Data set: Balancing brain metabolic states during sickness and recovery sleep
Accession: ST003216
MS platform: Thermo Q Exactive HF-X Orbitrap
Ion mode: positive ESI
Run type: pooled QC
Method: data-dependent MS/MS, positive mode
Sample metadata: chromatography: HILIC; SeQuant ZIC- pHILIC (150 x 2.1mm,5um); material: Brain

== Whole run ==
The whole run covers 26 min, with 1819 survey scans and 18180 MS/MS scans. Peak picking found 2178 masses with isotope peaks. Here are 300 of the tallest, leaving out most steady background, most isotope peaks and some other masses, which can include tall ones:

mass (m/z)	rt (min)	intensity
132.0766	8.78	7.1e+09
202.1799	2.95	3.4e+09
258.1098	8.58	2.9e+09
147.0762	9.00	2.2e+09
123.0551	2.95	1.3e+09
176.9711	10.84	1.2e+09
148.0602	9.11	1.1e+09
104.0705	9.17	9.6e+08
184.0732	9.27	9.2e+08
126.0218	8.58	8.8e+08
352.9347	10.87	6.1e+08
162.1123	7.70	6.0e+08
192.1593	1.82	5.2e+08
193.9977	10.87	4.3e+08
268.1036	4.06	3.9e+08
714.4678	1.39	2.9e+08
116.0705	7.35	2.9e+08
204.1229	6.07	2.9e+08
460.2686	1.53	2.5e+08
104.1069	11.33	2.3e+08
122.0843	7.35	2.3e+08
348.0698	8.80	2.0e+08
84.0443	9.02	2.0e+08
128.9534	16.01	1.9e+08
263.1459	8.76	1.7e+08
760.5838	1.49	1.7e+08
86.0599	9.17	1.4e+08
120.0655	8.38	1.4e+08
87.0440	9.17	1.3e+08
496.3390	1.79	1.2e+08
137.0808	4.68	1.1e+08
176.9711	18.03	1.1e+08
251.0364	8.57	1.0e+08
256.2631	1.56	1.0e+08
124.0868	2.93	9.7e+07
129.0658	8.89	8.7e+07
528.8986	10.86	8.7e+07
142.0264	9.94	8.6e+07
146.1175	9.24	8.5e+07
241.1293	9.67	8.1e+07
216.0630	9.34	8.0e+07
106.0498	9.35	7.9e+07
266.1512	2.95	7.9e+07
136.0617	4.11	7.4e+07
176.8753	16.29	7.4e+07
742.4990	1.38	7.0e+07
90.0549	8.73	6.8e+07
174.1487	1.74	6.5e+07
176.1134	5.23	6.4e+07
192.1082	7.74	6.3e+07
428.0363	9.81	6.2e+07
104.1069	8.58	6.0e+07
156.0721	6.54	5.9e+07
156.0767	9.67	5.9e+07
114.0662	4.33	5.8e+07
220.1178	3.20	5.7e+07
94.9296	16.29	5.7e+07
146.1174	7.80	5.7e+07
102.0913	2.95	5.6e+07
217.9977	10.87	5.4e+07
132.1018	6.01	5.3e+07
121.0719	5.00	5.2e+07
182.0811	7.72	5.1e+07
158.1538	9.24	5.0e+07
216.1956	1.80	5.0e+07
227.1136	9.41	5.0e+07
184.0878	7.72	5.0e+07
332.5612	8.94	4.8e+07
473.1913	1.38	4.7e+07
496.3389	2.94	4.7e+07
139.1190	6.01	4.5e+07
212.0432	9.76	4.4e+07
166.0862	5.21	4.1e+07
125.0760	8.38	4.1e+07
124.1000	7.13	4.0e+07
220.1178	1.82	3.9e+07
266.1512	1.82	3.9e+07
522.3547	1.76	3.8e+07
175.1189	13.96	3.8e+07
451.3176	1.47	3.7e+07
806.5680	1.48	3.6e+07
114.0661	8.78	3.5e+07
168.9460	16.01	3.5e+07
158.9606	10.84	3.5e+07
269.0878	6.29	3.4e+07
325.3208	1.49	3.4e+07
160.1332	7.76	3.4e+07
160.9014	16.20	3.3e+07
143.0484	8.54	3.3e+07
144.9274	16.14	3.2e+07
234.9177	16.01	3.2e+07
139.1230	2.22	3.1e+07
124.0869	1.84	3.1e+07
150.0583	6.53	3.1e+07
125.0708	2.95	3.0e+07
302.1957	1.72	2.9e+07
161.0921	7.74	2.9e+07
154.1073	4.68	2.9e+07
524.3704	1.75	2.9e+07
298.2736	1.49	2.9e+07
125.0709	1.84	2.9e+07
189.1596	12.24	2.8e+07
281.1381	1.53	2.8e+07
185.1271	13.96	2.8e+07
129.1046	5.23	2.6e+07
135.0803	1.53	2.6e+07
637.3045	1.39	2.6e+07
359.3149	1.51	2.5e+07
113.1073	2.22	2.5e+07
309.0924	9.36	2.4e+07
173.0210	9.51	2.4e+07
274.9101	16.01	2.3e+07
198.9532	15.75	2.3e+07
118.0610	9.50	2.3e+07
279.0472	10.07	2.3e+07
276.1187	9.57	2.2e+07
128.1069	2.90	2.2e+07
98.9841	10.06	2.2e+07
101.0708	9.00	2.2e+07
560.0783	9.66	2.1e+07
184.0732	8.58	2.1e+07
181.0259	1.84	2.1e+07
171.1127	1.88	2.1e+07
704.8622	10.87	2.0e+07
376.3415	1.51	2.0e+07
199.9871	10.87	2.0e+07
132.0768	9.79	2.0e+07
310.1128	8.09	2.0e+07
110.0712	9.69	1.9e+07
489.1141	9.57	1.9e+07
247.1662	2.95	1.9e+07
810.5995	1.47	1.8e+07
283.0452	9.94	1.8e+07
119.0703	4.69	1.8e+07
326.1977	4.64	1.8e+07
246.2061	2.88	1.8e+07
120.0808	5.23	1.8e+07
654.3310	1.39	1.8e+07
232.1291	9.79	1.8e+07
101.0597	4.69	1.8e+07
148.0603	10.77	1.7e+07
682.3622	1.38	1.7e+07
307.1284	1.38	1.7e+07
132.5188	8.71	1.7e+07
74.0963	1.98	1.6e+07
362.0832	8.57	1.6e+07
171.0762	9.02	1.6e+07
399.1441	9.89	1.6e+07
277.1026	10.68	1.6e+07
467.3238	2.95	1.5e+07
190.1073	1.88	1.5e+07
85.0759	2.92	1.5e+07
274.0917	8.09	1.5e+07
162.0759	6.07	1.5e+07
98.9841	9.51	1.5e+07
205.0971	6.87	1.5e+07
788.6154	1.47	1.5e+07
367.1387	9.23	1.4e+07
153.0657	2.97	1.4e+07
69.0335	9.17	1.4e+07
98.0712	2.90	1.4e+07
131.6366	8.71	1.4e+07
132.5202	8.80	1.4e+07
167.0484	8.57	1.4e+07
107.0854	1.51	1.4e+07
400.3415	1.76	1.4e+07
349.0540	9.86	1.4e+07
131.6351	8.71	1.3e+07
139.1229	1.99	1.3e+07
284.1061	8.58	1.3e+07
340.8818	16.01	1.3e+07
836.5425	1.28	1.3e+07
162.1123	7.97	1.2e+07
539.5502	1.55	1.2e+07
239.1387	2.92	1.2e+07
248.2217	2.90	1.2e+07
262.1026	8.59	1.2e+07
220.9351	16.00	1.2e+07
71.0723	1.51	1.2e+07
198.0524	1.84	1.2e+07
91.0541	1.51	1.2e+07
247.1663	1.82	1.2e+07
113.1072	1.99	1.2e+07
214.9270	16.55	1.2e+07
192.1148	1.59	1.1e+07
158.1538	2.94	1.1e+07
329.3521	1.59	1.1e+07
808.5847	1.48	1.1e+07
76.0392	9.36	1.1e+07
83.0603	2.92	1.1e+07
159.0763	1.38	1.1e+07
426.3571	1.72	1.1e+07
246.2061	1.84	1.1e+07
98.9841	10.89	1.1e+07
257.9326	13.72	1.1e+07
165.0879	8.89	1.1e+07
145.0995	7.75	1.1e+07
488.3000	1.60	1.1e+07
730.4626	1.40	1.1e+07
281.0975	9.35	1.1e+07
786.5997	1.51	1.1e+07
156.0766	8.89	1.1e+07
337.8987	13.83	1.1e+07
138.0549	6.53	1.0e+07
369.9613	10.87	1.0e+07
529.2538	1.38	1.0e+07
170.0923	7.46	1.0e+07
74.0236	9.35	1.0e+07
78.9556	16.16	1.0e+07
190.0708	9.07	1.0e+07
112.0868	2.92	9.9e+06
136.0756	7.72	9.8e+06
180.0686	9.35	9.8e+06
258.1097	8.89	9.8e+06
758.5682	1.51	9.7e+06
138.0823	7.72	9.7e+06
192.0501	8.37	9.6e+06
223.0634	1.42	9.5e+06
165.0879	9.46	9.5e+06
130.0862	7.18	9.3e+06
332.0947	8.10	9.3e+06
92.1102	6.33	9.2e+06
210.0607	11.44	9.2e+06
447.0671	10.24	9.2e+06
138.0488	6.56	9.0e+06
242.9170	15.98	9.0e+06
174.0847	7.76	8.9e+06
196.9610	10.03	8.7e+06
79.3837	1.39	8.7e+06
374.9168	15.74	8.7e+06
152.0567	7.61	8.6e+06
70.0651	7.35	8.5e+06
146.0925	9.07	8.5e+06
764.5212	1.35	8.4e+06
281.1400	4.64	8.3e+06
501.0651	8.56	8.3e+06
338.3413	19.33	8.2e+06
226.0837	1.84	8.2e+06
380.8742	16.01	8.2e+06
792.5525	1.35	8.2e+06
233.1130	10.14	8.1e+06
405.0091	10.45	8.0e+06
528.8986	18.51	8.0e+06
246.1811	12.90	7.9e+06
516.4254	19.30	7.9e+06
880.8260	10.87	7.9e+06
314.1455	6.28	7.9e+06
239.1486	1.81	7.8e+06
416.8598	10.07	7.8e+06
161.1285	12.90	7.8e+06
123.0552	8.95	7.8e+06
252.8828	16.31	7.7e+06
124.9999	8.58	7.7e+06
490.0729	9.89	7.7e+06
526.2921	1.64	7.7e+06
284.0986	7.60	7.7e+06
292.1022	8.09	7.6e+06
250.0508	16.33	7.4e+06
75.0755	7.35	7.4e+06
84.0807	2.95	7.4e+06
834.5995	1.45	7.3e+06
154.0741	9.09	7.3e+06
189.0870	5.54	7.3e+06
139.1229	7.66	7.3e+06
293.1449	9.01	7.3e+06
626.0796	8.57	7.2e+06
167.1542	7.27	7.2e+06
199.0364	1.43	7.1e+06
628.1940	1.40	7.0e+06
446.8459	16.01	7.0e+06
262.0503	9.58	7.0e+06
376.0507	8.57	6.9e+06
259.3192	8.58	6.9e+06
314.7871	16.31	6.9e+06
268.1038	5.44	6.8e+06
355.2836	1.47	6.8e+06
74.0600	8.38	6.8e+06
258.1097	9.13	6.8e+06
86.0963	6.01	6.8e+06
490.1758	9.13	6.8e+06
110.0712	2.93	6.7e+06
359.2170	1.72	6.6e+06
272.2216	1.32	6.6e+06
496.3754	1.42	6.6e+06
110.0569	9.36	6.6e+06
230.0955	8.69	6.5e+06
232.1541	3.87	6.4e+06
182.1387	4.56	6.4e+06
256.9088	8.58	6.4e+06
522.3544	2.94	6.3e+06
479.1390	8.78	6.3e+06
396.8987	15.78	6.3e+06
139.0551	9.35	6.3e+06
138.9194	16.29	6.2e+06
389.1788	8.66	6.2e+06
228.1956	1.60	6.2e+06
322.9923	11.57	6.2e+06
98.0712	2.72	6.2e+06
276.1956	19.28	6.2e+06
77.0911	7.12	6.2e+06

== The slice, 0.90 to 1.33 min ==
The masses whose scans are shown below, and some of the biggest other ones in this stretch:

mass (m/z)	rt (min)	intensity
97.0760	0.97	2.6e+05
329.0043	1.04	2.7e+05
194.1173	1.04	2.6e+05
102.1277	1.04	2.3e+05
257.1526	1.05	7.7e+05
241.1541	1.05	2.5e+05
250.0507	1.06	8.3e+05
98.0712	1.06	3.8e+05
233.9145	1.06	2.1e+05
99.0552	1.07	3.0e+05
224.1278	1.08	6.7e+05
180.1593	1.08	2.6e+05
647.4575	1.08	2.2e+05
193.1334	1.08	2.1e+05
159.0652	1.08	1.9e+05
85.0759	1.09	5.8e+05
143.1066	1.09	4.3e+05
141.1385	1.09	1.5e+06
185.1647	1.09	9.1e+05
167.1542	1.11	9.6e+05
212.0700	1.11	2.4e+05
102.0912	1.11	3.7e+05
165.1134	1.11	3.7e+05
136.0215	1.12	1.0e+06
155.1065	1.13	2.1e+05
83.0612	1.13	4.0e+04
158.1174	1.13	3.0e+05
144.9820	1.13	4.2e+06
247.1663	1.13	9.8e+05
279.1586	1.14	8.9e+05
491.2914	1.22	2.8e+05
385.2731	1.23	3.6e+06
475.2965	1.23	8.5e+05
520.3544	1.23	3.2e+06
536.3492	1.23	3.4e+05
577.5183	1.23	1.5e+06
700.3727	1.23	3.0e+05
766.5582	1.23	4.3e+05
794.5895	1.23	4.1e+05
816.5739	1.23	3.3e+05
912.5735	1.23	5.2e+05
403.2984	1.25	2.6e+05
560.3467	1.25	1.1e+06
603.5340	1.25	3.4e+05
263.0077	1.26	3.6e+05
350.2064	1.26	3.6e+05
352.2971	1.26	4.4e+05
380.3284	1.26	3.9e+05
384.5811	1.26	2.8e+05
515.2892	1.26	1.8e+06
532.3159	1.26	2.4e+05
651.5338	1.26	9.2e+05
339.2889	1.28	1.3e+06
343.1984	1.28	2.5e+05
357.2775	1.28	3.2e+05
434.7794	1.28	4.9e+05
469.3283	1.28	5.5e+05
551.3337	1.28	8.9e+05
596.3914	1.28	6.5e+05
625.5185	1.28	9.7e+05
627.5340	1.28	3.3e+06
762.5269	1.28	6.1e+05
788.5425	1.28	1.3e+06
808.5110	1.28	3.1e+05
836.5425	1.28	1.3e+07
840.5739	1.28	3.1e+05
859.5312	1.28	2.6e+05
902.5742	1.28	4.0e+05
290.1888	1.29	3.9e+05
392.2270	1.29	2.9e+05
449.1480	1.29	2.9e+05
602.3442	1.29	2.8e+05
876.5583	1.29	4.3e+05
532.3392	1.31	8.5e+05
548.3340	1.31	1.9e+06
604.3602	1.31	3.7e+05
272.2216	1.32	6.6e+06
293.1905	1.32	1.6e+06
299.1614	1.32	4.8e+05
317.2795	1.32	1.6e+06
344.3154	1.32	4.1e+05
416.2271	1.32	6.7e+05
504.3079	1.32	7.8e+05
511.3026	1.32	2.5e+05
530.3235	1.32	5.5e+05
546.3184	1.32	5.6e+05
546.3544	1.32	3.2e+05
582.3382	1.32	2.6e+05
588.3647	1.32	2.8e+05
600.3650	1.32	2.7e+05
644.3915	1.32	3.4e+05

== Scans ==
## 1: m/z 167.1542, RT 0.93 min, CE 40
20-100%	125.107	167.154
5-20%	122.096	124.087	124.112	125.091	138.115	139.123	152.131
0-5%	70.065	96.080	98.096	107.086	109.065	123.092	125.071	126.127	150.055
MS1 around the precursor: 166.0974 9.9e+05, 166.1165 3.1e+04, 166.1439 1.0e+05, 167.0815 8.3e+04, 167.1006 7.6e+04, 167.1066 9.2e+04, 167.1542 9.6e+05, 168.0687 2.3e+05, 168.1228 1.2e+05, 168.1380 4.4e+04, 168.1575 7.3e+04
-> The ion is C10H19N2+.
Peak assignments:
167.154: C10H19N2+ precursor
139.123: C8H15N2+ loss of C2H4
126.127: C8H16N+ loss of C2H3N
125.107: C7H13N2+ loss of C3H6
124.112: C8H14N+ loss of C2H5N
123.092: C7H11N2+ loss of C3H8
122.096: C8H12N+ loss of C2H7N
107.086: C8H11+ loss of C2H8N2
98.096: C6H12N+ loss of C4H7N
96.080: C6H10N+ loss of C4H9N
70.065: C4H8N+ loss of C6H11N

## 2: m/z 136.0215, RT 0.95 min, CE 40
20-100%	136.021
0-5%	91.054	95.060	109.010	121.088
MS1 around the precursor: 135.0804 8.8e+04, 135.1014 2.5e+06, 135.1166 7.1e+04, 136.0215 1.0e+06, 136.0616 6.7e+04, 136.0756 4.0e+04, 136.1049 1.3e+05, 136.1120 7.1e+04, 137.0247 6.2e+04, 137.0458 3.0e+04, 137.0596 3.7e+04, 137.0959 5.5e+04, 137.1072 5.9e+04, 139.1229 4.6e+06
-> The ion is C7H6NS+.
Peak assignments:
136.021: C7H6NS+ precursor
109.010: C6H5S+ loss of HCN

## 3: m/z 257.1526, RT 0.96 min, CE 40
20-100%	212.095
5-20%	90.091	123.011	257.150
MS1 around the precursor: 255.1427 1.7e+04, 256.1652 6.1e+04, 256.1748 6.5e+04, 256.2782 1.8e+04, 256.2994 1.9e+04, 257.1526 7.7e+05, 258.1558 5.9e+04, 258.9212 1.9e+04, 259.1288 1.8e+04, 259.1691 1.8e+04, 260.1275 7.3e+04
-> Precursor loses C2H7N to 212.095. Low-mass fragments fit 90.091 C4H12NO+.

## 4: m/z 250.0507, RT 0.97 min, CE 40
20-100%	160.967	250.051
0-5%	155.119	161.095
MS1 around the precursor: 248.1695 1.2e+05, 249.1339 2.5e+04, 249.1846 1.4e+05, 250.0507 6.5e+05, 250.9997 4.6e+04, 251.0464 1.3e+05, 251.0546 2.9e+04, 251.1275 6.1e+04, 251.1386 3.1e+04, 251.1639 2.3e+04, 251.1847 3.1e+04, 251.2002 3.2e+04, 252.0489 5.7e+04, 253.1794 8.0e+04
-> The ion is C7H17KNO4S+. Another ion of the same compound would help confirm this.
Peak assignments:
250.051: C7H17KNO4S+ precursor
160.967: C3H6KO3S+ loss of C4H11NO

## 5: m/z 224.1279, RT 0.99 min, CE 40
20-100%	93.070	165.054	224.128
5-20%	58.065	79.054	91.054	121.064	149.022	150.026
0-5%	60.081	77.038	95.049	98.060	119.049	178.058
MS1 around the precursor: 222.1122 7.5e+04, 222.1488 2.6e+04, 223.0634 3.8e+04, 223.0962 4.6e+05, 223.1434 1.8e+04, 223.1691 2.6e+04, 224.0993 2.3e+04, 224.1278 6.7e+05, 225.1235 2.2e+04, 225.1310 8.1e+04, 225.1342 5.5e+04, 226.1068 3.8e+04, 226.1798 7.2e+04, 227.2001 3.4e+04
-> The ion is C12H18NO3+.
Possible structures for C12H18NO3 [M]+ (probability):
0.10 tyrosine betaine, C[N+](C)(C)C(Cc1ccc(O)cc1)C(=O)O
0.05 C[N+](C)(C)CC(OC(=O)O)c1ccccc1 (in silico)
0.85 other
Peak assignments:
224.128: C12H18NO3+ precursor
165.054: C9H9O3+ loss of C3H9N
121.064: C8H9O+
119.049: C8H7O+
98.060: C5H8NO+
95.049: C6H7O+
93.070: C7H9+
91.054: C7H7+
79.054: C6H7+
77.038: C6H5+
60.081: C3H10N+
58.065: C3H8N+

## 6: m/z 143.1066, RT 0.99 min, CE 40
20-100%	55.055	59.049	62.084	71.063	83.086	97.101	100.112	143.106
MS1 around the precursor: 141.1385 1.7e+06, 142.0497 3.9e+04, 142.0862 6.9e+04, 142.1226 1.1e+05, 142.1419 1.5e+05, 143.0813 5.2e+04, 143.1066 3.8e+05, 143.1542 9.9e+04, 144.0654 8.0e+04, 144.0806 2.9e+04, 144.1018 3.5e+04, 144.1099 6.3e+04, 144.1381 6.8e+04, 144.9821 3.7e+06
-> The ion is C8H15O2+.
Peak assignments:
143.106: C8H15O2+ precursor
97.101: C7H13+ loss of CH2O2
83.086: C6H11+ loss of C2H4O2
59.049: C3H7O+ loss of C5H8O
55.055: C4H7+ loss of C4H8O2

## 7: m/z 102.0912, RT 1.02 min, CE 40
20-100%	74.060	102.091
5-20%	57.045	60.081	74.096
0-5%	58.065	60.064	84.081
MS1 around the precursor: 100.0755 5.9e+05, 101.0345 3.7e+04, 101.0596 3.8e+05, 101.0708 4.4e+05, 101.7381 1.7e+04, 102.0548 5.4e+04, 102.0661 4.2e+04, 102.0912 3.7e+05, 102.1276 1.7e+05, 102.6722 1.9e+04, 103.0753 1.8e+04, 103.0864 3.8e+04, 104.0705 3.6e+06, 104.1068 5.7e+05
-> The ion is C5H12NO+.
Peak assignments:
102.091: C5H12NO+ precursor
84.081: C5H10N+ loss of H2O
74.096: C4H12N+ loss of CO
74.060: C3H8NO+ loss of C2H4
60.081: C3H10N+ loss of C2H2O
58.065: C3H8N+ loss of C2H4O

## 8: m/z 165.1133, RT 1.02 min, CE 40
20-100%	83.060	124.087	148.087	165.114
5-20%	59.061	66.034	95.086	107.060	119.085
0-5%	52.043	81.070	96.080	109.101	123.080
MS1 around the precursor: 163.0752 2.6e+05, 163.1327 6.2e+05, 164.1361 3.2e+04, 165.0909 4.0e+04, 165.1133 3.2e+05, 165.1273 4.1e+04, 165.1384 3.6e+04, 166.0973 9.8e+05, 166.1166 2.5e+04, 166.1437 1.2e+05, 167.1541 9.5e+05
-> The ion is C8H13N4+.
Peak assignments:
165.114: C8H13N4+ precursor
148.087: C8H10N3+ loss of NH3
124.087: C6H10N3+ loss of C2H3N
107.060: C6H7N2+ loss of C2H6N2
96.080: C6H10N+ loss of C2H3N3
83.060: C4H7N2+ loss of C4H6N2
81.070: C6H9+ loss of C2H4N4
66.034: C4H4N+ loss of C4H9N3
59.061: C2H7N2+

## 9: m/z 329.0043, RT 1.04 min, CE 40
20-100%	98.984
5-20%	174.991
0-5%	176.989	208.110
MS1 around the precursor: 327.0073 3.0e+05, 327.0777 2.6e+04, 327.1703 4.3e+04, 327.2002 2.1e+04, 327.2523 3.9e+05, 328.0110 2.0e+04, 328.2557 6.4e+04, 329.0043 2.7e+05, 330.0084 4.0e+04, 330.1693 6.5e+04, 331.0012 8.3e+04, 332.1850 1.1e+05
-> Ion C10H14KN2O4S2+, likely [M+K]+ of C10H14N2O4S2; structure open.
Peak assignments:
98.984: C2H4KO2+

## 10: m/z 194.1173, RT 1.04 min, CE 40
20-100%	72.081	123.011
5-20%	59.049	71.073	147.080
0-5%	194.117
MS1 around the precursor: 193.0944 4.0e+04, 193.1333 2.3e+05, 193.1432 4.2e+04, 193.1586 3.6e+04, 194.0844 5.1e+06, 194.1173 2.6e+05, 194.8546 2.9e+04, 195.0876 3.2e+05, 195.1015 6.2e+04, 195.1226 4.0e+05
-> Low-mass fragments fit 72.081 C4H10N+, 59.049 C3H7O+. The spectrum may be mixed.

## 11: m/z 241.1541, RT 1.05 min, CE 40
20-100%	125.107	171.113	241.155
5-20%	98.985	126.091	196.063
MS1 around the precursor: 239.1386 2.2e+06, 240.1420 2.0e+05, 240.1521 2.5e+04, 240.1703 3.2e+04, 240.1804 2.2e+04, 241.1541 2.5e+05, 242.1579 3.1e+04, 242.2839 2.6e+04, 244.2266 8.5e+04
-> The ion is C12H21N2O3+.
Peak assignments:
241.155: C12H21N2O3+ precursor
171.113: C8H15N2O2+ loss of C4H6O
126.091: C7H12NO+
125.107: C7H13N2+

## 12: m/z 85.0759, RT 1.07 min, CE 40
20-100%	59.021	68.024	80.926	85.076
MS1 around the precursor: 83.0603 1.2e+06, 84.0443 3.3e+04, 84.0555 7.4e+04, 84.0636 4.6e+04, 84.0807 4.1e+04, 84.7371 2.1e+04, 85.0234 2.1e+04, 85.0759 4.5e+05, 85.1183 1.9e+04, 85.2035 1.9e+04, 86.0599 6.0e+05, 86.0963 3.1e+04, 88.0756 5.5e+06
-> Best ion formula, uncertain: C4H9N2+.

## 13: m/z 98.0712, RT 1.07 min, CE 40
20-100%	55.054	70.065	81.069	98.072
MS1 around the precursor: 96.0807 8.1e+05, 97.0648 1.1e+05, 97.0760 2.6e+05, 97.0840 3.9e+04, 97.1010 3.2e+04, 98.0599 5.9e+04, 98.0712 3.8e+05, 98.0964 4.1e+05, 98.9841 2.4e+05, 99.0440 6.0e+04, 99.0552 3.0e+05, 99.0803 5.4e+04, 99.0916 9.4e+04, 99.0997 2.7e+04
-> Ion C4H8N3+, likely [M+H]+ of C4H7N3; structure open. The spectrum may be mixed.

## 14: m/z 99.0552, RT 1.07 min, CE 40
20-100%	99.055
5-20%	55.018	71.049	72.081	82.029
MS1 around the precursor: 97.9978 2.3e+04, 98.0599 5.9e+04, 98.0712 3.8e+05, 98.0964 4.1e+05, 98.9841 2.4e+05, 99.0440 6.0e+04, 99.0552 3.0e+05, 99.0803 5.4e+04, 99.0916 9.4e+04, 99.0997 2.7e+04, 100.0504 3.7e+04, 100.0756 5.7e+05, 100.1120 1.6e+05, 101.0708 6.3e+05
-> The ion is C4H7N2O+. The spectrum may be mixed.

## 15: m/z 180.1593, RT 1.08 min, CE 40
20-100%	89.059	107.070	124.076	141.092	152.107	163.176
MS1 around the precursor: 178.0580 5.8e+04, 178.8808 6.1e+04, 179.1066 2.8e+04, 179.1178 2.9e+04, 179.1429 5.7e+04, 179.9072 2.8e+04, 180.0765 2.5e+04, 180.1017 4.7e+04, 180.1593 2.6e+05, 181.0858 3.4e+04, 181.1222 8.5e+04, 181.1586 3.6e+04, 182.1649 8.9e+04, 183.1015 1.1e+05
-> Best ion formula, uncertain: C8H22NO3+.

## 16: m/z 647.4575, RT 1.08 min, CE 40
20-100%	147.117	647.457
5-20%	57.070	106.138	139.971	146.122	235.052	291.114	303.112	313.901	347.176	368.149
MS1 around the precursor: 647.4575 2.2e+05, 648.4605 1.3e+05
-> Ion C42H64O3P+, likely [M+H]+ of C42H63O3P; structure open. Class: Benzene and substituted derivatives.
Possible structures for C42H63O3P [M+H]+ (probability):
0.29 Irgafos 168, CC(C)(C)c1ccc(OP(Oc2ccc(C(C)(C)C)cc2C(C)(C)C)Oc2ccc(C(C)(C)C)cc2C(C)(C)C)c(C(C)(C)C)c1
0.14 tris(3,5-ditert-butylphenyl) phosphite, CC(C)(C)c1cc(OP(Oc2cc(C(C)(C)C)cc(C(C)(C)C)c2)Oc2cc(C(C)(C)C)cc(C(C)(C)C)c2)cc(C(C)(C)C)c1
0.06 tris(2,3-ditert-butylphenyl) phosphite, CC(C)(C)c1cccc(OP(Oc2cccc(C(C)(C)C)c2C(C)(C)C)Oc2cccc(C(C)(C)C)c2C(C)(C)C)c1C(C)(C)C
0.05 tris(2,5-ditert-butylphenyl) phosphite, CC(C)(C)c1ccc(C(C)(C)C)c(OP(Oc2cc(C(C)(C)C)ccc2C(C)(C)C)Oc2cc(C(C)(C)C)ccc2C(C)(C)C)c1
0.04 tris(2,6-ditert-butylphenyl) phosphite, CC(C)(C)c1cccc(C(C)(C)C)c1OP(Oc1c(C(C)(C)C)cccc1C(C)(C)C)Oc1c(C(C)(C)C)cccc1C(C)(C)C
0.42 other
Peak assignments:
647.457: C42H64O3P+ precursor
347.176: C20H28O3P+
291.114: C16H20O3P+
235.052: C12H12O3P+
147.117: C11H15+
57.070: C4H9+

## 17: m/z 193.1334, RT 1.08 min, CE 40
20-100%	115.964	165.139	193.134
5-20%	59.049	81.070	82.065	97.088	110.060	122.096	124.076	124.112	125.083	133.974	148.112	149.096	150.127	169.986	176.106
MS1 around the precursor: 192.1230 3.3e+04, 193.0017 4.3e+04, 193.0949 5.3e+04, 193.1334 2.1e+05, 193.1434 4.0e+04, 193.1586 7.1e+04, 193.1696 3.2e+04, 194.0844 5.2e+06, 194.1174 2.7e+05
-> The ion is C11H17N2O+.
Peak assignments:
193.134: C11H17N2O+ precursor
176.106: C11H14NO+ loss of NH3
165.139: C10H17N2+ loss of CO
150.127: C10H16N+ loss of HNCO
149.096: C10H13O+ loss of CH4N2
148.112: C10H14N+ loss of CH3NO
124.112: C8H14N+ loss of C3H3NO
124.076: C7H10NO+ loss of C4H7N
122.096: C8H12N+ loss of C3H5NO
110.060: C6H8NO+ loss of C5H9N
82.065: C5H8N+
81.070: C6H9+
59.049: C3H7O+

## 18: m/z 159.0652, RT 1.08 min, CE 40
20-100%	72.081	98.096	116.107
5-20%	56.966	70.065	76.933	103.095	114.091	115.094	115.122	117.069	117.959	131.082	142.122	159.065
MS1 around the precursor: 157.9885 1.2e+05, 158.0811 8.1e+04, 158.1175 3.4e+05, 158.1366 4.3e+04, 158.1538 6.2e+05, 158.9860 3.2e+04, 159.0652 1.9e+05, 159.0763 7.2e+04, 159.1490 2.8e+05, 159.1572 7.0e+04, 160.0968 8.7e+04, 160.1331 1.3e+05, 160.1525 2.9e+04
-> Unassigned. The spectrum may be mixed.

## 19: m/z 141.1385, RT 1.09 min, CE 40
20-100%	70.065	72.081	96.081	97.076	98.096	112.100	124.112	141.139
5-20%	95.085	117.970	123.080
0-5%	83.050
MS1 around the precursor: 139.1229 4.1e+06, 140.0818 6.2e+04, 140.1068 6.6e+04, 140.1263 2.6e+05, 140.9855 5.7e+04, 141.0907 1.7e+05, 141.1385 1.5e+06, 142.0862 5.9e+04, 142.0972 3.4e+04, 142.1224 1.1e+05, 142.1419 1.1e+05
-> The ion is C8H17N2+.
Peak assignments:
141.139: C8H17N2+ precursor
124.112: C8H14N+ loss of NH3
98.096: C6H12N+ loss of C2H5N
97.076: C5H9N2+ loss of C3H8
96.081: C6H10N+ loss of C2H7N
95.085: C7H11+ loss of CH6N2
72.081: C4H10N+ loss of C4H7N
70.065: C4H8N+ loss of C4H9N

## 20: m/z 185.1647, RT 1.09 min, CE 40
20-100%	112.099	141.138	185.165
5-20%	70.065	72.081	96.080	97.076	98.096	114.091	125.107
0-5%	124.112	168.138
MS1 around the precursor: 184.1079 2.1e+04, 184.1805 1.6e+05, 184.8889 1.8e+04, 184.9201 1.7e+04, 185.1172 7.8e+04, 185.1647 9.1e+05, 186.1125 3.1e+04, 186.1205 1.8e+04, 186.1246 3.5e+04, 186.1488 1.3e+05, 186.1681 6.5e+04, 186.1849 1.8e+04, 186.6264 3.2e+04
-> The ion is C10H21N2O+.
Peak assignments:
185.165: C10H21N2O+ precursor
168.138: C10H18NO+ loss of NH3
141.138: C8H17N2+ loss of C2H4O
125.107: C7H13N2+ loss of C3H8O
124.112: C8H14N+ loss of C2H7NO
114.091: C6H12NO+ loss of C4H9N
98.096: C6H12N+ loss of C4H9NO
97.076: C5H9N2+ loss of C5H12O
96.080: C6H10N+ loss of C4H11NO
72.081: C4H10N+
70.065: C4H8N+

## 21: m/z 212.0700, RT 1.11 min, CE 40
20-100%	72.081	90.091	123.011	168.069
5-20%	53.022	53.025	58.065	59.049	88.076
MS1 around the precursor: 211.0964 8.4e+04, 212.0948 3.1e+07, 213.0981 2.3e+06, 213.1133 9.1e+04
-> Low-mass fragments fit 90.091 C4H12NO+, 88.076 C4H10NO+, 72.081 C4H10N+, 59.049 C3H7O+, 58.065 C3H8N+. The spectrum may be mixed.

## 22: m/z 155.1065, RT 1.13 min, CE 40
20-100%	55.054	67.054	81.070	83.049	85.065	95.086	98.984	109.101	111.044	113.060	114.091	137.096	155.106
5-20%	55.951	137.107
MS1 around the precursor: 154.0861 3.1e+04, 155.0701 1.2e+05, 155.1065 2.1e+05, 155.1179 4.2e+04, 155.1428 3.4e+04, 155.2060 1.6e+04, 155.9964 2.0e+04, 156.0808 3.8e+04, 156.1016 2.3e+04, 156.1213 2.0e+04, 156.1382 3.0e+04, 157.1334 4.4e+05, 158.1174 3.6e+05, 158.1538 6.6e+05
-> Ion C9H15O2+, likely [M+H]+ of C9H14O2; structure open. The spectrum may be mixed.
Peak assignments:
155.106: C9H15O2+ precursor
137.096: C9H13O+ loss of H2O
113.060: C6H9O2+ loss of C3H6
111.044: C6H7O2+ loss of C3H8
109.101: C8H13+ loss of CH2O2
95.086: C7H11+ loss of C2H4O2
85.065: C5H9O+ loss of C4H6O
83.049: C5H7O+ loss of C4H8O
81.070: C6H9+ loss of C3H6O2
67.054: C5H7+ loss of C4H8O2
55.054: C4H7+

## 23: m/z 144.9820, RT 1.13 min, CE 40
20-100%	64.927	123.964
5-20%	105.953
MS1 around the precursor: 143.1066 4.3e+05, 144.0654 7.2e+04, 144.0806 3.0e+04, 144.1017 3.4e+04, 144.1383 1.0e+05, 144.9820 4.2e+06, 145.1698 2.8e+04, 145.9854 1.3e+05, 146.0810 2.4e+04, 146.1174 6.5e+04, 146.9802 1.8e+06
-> Likely inorganic or metal-containing ion.

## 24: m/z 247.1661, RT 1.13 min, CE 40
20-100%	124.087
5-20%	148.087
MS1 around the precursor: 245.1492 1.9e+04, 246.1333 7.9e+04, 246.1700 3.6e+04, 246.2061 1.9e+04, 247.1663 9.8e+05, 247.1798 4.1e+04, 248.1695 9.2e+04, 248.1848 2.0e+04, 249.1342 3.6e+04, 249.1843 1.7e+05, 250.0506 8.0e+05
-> Best ion formula, uncertain: C12H19N6+.
Peak assignments:
148.087: C8H10N3+ loss of C4H9N3
124.087: C6H10N3+

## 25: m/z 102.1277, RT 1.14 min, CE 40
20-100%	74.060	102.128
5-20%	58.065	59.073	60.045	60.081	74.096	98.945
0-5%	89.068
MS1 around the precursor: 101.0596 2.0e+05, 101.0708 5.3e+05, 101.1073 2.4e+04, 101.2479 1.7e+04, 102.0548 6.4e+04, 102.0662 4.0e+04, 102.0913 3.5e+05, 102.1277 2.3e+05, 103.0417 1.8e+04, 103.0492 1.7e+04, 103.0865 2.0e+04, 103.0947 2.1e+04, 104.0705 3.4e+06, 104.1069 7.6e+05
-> The ion is C6H16N+. Possibly formed in the source. The spectrum may be mixed.

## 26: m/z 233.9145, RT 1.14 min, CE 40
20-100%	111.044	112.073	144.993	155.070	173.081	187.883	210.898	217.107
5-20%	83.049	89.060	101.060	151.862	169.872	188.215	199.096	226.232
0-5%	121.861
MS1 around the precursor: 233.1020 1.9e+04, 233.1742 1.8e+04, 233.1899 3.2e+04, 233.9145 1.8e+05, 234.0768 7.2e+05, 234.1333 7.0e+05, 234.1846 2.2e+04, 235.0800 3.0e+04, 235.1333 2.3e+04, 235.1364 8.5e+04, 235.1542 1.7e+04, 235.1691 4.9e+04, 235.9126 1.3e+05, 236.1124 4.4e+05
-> Unknown. The spectrum may be mixed.

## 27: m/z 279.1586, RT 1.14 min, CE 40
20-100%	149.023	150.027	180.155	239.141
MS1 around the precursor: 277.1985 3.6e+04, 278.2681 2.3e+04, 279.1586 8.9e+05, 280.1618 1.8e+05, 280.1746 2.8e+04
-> Tentatively Dibutyl phthalate, CCCCOC(=O)c1ccccc1C(=O)OCCCC or a related isomer (C16H22O4, [M+H]+). Some main peaks are unassigned, so the spectrum may be mixed.

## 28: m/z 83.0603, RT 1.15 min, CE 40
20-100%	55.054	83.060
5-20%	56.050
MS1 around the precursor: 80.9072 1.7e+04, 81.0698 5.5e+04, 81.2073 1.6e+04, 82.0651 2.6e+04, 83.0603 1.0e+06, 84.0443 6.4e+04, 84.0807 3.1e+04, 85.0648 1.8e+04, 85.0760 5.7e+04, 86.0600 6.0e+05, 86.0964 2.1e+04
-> Ion C4H7N2+, likely [M+H]+ of C4H6N2; structure open.

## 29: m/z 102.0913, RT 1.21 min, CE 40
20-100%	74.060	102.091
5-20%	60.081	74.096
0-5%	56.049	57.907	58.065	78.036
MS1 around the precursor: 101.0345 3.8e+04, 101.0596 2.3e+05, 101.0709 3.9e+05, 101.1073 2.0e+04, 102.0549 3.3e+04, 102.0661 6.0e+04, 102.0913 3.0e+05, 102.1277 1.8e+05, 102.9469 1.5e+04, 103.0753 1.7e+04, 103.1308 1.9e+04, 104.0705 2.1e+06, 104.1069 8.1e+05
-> The ion is C5H12NO+.
Peak assignments:
102.091: C5H12NO+ precursor
74.096: C4H12N+ loss of CO
74.060: C3H8NO+ loss of C2H4
60.081: C3H10N+ loss of C2H2O
58.065: C3H8N+ loss of C2H4O
56.049: C3H6N+ loss of C2H6O

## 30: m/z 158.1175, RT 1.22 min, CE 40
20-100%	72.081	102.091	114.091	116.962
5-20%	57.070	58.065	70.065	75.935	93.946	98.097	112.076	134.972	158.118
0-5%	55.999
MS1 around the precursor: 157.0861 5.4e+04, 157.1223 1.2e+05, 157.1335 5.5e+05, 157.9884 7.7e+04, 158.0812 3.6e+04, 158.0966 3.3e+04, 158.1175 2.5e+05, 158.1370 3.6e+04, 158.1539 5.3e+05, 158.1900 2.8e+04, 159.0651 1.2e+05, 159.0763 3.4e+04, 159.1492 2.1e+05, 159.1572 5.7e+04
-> Ion C8H16NO2+, likely [M+H]+ of C8H15NO2; structure open. The spectrum may be mixed.
Peak assignments:
158.118: C8H16NO2+ precursor
114.091: C6H12NO+ loss of C2H4O
112.076: C6H10NO+ loss of C2H6O
102.091: C5H12NO+ loss of C3H4O
98.097: C6H12N+ loss of C2H4O2
72.081: C4H10N+ loss of C4H6O2
70.065: C4H8N+ loss of C4H8O2
58.065: C3H8N+
57.070: C4H9+

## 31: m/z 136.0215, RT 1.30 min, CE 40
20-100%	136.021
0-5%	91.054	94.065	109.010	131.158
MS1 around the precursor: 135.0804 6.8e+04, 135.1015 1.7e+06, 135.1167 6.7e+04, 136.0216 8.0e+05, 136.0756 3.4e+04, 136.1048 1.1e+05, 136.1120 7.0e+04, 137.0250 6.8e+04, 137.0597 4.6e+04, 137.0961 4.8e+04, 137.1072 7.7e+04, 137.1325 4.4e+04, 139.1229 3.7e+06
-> The ion is C7H6NS+.
Peak assignments:
136.021: C7H6NS+ precursor
109.010: C6H5S+ loss of HCN

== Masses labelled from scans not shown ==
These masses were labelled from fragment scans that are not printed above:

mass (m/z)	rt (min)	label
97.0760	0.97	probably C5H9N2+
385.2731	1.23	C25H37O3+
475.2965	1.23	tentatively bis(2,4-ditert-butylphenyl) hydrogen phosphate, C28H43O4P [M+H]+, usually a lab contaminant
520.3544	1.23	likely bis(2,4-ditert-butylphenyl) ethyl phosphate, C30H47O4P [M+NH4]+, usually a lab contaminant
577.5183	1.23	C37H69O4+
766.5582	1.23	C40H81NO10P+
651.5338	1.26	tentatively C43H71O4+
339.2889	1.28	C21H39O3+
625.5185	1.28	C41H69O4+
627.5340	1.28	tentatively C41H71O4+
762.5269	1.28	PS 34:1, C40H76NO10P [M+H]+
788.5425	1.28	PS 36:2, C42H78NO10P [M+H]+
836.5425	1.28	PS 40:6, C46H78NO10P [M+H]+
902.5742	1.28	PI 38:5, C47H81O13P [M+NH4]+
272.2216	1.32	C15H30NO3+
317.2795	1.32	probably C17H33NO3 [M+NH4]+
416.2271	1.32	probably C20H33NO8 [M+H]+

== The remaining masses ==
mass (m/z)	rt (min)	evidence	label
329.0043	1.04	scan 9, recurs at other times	probably C10H14N2O4S2 [M+K]+ (perhaps background, or a peak's tail)
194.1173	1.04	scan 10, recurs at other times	not assigned (perhaps background, or a peak's tail)
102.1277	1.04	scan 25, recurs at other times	probably C6H16N+ (the spectrum may be mixed) (perhaps background, or a peak's tail)
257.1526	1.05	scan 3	not assigned
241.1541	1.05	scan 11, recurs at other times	C12H21N2O3+ (perhaps background, or a peak's tail)
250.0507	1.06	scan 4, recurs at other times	probably C7H17KNO4S+ (perhaps background, or a peak's tail)
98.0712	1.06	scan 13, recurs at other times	probably C4H7N3 [M+H]+ (the spectrum may be mixed) (perhaps background, or a peak's tail)
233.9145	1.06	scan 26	not assigned
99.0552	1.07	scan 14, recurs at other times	probably C4H7N2O+ (the spectrum may be mixed) (perhaps background, or a peak's tail)
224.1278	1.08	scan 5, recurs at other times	C12H18NO3+ (perhaps background, or a peak's tail)
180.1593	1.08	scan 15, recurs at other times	tentatively C8H22NO3+ (perhaps background, or a peak's tail)
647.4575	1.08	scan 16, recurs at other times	probably C42H63O3P [M+H]+ (perhaps background, or a peak's tail)
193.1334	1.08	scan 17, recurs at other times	C11H17N2O+ (perhaps background, or a peak's tail)
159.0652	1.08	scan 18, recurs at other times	not assigned (perhaps background, or a peak's tail)
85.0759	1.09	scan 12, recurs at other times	tentatively C4H9N2+ (perhaps background, or a peak's tail)
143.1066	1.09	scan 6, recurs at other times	C8H15O2+ (perhaps background, or a peak's tail)
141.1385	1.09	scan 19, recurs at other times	C8H17N2+ (perhaps background, or a peak's tail)
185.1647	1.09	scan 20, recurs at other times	C10H21N2O+ (perhaps background, or a peak's tail)
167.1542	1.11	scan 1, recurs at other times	C10H19N2+ (perhaps background, or a peak's tail)
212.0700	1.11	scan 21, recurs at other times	not assigned (perhaps background, or a peak's tail)
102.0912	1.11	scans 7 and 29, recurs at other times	C5H12NO+ (perhaps background, or a peak's tail)
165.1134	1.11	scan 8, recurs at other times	C8H13N4+ (perhaps background, or a peak's tail)
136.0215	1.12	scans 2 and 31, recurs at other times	C7H6NS+ (perhaps background, or a peak's tail)
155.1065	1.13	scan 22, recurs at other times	probably C9H14O2 [M+H]+ (the spectrum may be mixed) (perhaps background, or a peak's tail)
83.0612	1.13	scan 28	probably C4H6N2 [M+H]+
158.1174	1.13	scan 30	probably C8H15NO2 [M+H]+ (the spectrum may be mixed)
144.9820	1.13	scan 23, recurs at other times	probably an inorganic or metal-containing ion (perhaps background, or a peak's tail)
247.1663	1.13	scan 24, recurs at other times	tentatively C12H19N6+ (perhaps background, or a peak's tail)
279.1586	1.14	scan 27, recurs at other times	tentatively Dibutyl phthalate or an isomer, C16H22O4 [M+H]+ (the spectrum may be mixed), usually a lab contaminant (perhaps background, or a peak's tail)
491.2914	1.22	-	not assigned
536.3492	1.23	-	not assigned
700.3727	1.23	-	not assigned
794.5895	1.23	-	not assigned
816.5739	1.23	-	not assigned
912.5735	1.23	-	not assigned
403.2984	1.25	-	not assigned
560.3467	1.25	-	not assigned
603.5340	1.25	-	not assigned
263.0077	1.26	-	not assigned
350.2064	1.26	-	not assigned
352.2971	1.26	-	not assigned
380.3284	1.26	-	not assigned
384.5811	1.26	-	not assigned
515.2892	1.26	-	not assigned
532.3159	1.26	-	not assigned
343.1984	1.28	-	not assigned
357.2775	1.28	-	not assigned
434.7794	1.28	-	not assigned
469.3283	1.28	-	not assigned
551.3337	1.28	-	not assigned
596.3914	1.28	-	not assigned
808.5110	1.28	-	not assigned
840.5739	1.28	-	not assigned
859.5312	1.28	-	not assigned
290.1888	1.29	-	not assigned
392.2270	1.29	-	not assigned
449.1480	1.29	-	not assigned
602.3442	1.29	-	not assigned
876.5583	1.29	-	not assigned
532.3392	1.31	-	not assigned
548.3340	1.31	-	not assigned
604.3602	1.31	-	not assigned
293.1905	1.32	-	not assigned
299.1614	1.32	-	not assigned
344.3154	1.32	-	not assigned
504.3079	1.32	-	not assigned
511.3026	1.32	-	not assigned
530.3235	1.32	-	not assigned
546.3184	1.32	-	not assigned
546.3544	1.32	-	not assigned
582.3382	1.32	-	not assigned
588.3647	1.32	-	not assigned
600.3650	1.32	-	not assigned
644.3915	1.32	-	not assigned